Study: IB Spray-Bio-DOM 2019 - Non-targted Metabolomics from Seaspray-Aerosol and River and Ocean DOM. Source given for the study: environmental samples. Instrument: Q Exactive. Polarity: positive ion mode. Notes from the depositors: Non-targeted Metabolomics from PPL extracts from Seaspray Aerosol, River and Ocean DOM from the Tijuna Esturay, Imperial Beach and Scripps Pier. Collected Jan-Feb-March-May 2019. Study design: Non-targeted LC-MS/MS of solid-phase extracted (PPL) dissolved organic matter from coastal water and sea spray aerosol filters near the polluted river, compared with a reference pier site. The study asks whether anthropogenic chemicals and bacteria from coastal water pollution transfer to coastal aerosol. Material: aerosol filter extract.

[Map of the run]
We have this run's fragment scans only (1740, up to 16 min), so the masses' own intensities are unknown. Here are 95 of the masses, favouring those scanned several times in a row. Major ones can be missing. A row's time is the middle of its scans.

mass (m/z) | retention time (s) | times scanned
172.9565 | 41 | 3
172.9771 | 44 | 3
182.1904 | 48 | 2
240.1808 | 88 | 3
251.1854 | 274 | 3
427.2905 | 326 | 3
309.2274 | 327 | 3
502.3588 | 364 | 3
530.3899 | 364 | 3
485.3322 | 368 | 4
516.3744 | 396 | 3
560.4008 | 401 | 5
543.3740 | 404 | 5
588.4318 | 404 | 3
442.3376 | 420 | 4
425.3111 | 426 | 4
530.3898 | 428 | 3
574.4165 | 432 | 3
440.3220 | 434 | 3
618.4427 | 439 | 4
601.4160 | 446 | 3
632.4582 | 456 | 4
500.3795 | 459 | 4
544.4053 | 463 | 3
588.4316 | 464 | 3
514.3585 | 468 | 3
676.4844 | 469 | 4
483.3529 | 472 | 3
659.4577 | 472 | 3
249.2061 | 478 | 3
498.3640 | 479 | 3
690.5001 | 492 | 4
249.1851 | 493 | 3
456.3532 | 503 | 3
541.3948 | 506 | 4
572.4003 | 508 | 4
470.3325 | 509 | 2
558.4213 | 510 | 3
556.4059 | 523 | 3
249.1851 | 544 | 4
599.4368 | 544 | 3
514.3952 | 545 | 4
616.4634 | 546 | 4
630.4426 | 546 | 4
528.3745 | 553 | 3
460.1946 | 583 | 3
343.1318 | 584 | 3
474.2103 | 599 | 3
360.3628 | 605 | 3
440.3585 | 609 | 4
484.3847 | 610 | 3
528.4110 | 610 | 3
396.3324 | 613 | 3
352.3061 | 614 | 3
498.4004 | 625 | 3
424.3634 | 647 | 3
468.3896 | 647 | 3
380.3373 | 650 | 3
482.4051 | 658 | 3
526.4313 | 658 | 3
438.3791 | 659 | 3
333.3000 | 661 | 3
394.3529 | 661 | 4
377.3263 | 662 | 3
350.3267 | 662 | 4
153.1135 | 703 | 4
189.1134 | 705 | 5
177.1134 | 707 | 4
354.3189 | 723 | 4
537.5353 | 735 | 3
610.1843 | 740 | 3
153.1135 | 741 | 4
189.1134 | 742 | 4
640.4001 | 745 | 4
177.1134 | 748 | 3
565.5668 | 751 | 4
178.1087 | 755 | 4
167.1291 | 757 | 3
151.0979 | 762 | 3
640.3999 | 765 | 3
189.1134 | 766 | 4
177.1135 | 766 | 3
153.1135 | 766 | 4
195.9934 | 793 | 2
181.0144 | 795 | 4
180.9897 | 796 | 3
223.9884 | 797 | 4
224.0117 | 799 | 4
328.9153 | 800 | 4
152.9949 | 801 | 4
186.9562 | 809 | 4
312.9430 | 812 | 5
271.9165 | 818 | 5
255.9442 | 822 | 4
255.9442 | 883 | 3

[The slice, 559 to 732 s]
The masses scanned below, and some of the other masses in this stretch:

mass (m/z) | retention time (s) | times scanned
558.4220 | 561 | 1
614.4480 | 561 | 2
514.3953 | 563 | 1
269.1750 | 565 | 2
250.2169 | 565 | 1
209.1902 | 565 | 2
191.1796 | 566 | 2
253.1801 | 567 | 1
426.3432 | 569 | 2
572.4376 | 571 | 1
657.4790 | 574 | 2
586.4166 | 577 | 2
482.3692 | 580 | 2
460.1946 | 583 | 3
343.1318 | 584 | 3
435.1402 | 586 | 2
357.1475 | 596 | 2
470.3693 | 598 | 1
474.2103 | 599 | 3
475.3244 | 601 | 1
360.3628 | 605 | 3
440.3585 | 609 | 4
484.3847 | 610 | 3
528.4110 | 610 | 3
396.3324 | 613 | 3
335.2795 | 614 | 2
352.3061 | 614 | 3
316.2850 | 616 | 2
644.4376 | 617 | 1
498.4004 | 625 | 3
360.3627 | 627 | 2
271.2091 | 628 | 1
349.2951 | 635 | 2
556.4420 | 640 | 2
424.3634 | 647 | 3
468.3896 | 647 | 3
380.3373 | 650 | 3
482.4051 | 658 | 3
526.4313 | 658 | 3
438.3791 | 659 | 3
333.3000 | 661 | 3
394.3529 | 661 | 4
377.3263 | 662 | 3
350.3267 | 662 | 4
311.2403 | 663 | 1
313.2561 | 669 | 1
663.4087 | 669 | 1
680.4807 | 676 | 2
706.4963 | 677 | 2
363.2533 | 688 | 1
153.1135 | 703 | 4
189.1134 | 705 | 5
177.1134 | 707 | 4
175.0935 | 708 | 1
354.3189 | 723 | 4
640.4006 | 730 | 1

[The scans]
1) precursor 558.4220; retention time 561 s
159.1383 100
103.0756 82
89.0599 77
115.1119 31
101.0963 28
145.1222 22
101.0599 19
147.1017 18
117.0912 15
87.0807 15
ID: Likely formula C27H56O10 ([M+NH4]+, ion C27H60NO10+). Estimated probability 0.92. Class: Organooxygen compounds.
Structure candidates for C27H56O10 [M+NH4]+, most likely first: CCCCCOCCOCCOCCOCCOCCOCCOCCOCCOCCOCCCC (0.11) | something else (0.89)

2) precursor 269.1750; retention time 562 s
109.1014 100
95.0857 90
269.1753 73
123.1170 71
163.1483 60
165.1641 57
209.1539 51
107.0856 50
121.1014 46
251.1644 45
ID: Ion formula C15H25O4+; adduct and structure open. Estimated probability 1.00.

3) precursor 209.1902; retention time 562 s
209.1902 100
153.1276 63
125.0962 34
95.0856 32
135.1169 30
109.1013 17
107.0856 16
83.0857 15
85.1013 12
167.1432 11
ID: Ion formula C14H25O+; adduct and structure open. Estimated probability 1.00.

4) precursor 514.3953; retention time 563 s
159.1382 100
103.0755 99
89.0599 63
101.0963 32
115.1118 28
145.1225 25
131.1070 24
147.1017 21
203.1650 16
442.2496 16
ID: Likely formula C25H52O9 ([M+NH4]+, ion C25H56NO9+). Estimated probability 0.94. Class: Organooxygen compounds.

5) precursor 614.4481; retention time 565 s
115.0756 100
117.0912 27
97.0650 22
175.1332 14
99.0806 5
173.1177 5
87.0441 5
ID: Likely formula C30H60O11 ([M+NH4]+, ion C30H64NO11+). Estimated probability 0.95. Class: Organooxygen compounds.
Structure candidates for C30H60O11 [M+NH4]+, most likely first: CC(O)COC(C)COC(C)COC(C)COC(C)COC(C)COC(C)COC(C)COC(C)COCC1CO1 (in silico) (0.14) | CC(CO)OCC(C)OCC(C)OCC(C)OCC(C)OCC(C)OCC(C)OCC(C)OCC(C)OCC1CO1 (in silico) (0.03) | something else (0.83)

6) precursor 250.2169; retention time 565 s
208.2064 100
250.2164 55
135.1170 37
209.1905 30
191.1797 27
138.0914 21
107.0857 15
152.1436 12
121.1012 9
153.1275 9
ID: Ion formula C16H28NO+; adduct and structure open. Estimated probability 0.99.

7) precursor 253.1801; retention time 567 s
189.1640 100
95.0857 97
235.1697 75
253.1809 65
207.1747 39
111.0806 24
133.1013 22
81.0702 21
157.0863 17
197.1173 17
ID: Ion formula C15H25O3+; adduct and structure open. Estimated probability 1.00.

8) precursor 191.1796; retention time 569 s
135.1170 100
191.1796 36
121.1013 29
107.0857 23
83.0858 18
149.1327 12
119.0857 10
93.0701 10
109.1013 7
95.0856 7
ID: Ion formula C14H23+; adduct and structure open. Estimated probability 1.00.

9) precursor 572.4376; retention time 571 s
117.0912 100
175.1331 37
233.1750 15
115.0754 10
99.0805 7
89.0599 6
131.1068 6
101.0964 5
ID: Likely formula C28H58O10 ([M+NH4]+, ion C28H62NO10+). Estimated probability 0.97.
Structure candidates for C28H58O10 [M+NH4]+, most likely first: COCC(C)OCC(C)OCC(C)OCC(C)OCC(C)OCC(C)OCC(C)OCC(C)OCC(C)O (0.22) | COC(C)COC(C)COC(C)COC(C)COC(C)COC(C)COC(C)COC(C)COC(C)CO (0.12) | something else (0.66)

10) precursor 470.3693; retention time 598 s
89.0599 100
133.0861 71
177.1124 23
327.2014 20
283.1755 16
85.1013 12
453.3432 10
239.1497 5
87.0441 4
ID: Tentatively CCCCCCCCCOCCOCCOCCOCCOCCOCCOCCO (C23H48O8, [M+NH4]+). Estimated probability 0.62. Class: Organooxygen compounds.
Structure candidates for C23H48O8 [M+NH4]+, most likely first: CCCCCCCCCOCCOCCOCCOCCOCCOCCOCCO (0.62) | something else (0.38)

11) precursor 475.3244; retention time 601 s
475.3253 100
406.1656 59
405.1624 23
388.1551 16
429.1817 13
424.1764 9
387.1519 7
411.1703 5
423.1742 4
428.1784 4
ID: Appears at about the same time as scan 10, and together they fit one molecule, C23H48O8, as [M+NH4]+ there and [M+Na]+ here. That would make the ion C23H48NaO8+.

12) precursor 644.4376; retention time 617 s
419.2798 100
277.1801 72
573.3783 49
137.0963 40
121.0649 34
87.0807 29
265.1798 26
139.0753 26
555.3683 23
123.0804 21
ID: Likely formula C34H58O10 ([M+NH4]+, ion C34H62NO10+). Estimated probability 0.99.

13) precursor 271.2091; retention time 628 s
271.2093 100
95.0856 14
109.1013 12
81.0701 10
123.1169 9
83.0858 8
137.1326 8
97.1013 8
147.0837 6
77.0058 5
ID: Likely formula C16H30OS ([M+H]+, ion C16H31OS+). Estimated probability 0.88.

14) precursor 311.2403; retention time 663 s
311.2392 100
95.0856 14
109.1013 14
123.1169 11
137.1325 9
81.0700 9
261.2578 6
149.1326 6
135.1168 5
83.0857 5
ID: Formula candidates: C19H35OS+ 0.40. Fragments with one fitting formula: 137.1325 C10H17+, 123.1169 C9H15+, 109.1013 C8H13+, 95.0856 C7H11+, 81.0700 C6H9+.

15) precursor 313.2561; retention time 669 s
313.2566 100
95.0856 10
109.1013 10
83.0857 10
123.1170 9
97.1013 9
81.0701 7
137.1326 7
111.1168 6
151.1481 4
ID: Best ion formula, uncertain: C19H37OS+. Estimated probability 0.85.

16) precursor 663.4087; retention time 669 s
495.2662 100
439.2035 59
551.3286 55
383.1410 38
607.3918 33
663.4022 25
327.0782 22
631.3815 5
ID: Ion formula C32H64KO11+; adduct and structure open. This ion alone may not settle the call. Some main peaks are unassigned, so the spectrum may be mixed.

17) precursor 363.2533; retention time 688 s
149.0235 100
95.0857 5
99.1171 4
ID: Likely formula C22H34O4 ([M+H]+, ion C22H35O4+). Estimated probability 0.95.
Structure candidates for C22H34O4 [M+H]+, most likely first: bis(2,4-dimethylpentan-3-yl) benzene-1,2-dicarboxylate, CC(C)C(OC(=O)c1ccccc1C(=O)OC(C(C)C)C(C)C)C(C)C (0.12) | Diheptyl phthalate, CCCCCCCOC(=O)c1ccccc1C(=O)OCCCCCCC (0.08) | Diisoheptyl phthalate, CC(C)CCCCOC(=O)c1ccccc1C(=O)OCCCCC(C)C (0.07) | bis(2-ethylpentyl) benzene-1,2-dicarboxylate, CCCC(CC)COC(=O)c1ccccc1C(=O)OCC(CC)CCC (0.03) | something else (0.70)

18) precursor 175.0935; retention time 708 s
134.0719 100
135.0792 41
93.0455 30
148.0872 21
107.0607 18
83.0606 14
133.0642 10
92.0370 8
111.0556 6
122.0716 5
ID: Unassigned.

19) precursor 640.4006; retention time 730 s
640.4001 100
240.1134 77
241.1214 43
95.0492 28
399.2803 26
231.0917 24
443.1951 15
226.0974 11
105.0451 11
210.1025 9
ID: Fragments with one fitting formula: 105.0451 C6H5N2+, 95.0492 C6H7O+.

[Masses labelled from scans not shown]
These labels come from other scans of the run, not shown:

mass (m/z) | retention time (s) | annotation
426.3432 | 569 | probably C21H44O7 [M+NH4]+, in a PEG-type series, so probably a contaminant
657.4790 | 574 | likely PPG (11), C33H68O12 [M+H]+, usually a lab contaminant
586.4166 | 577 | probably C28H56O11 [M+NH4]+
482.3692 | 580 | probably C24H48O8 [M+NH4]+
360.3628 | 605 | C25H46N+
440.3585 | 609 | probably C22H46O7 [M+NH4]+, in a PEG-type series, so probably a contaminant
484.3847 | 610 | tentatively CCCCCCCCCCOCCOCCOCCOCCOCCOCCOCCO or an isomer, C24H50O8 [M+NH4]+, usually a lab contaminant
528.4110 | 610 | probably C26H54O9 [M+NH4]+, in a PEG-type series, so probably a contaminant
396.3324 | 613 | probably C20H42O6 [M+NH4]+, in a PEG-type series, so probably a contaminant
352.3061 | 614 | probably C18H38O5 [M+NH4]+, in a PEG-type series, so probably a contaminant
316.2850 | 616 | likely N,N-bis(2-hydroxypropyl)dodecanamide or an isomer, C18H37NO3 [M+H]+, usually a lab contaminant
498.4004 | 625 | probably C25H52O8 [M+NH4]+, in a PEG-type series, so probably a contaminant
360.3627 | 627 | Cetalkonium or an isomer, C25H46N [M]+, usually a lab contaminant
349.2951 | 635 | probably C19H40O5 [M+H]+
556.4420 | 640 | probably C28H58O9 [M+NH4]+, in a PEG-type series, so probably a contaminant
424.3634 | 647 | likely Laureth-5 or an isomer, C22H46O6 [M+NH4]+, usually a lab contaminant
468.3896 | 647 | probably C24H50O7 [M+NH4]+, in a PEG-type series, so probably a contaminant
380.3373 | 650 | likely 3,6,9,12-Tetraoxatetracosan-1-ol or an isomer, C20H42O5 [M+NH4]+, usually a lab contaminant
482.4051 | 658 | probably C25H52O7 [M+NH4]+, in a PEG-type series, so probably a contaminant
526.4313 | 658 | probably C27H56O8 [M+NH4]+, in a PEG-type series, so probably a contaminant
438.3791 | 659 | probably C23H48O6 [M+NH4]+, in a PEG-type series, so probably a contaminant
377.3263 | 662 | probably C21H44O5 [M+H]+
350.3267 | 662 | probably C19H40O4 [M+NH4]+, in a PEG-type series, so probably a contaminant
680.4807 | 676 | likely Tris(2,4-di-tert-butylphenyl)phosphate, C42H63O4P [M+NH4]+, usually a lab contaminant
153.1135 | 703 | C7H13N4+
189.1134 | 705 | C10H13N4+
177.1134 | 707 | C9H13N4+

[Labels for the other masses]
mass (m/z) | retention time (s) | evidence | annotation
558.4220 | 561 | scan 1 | probably C27H56O10 [M+NH4]+, in a PEG-type series, so probably a contaminant
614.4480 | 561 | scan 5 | probably C30H60O11 [M+NH4]+
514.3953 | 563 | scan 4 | probably C25H52O9 [M+NH4]+, in a PEG-type series, so probably a contaminant
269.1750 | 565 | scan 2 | C15H25O4+
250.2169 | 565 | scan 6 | C16H28NO+
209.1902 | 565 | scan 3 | C14H25O+
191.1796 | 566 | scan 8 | C14H23+
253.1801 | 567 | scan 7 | C15H25O3+
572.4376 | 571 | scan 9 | probably C28H58O10 [M+NH4]+
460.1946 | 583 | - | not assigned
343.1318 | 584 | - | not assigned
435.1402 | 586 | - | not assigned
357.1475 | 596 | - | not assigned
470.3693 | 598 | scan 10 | tentatively CCCCCCCCCOCCOCCOCCOCCOCCOCCOCCO, C23H48O8 [M+NH4]+, usually a lab contaminant
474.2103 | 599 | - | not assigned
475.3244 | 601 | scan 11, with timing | probably [M+Na]+ of the molecule that gives 470.3693 (tentatively CCCCCCCCCOCCOCCOCCOCCOCCOCCOCCO), usually a lab contaminant
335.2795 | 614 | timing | probably [M+H]+ of the molecule that gives 352.3061 (C18H38O5), in a PEG-type series, so probably a contaminant
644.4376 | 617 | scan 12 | probably C34H58O10 [M+NH4]+
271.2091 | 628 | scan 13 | probably C16H30OS [M+H]+
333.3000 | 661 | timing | probably [M+H]+ of the molecule that gives 350.3267 (C19H40O4), in a PEG-type series, so probably a contaminant
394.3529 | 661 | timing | probably [M+NH4]+ of the molecule that gives 377.3263 (C21H44O5)
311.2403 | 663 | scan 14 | not assigned
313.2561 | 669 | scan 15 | tentatively C19H37OS+
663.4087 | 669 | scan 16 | probably C32H64KO11+ (the spectrum may be mixed)
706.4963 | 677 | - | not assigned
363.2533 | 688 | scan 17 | probably C22H34O4 [M+H]+
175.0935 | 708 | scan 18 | not assigned
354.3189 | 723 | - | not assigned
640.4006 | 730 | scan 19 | not assigned

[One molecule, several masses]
- At 598 s, 2 masses probably come from one molecule, tentatively CCCCCCCCCOCCOCCOCCOCCOCCOCCOCCO (C23H48O8), usually a lab contaminant: 470.3693 [M+NH4]+ and 475.3244 [M+Na]+.
- At 614 s, 2 masses probably come from one molecule, C18H38O5, in a PEG-type series, so probably a contaminant: 352.3061 [M+NH4]+ and 335.2795 [M+H]+.
- At 662 s, 2 masses probably come from one molecule, C21H44O5: 377.3263 [M+H]+ and 394.3529 [M+NH4]+.
- At 662 s, 2 masses probably come from one molecule, C19H40O4, in a PEG-type series, so probably a contaminant: 350.3267 [M+NH4]+ and 333.3000 [M+H]+.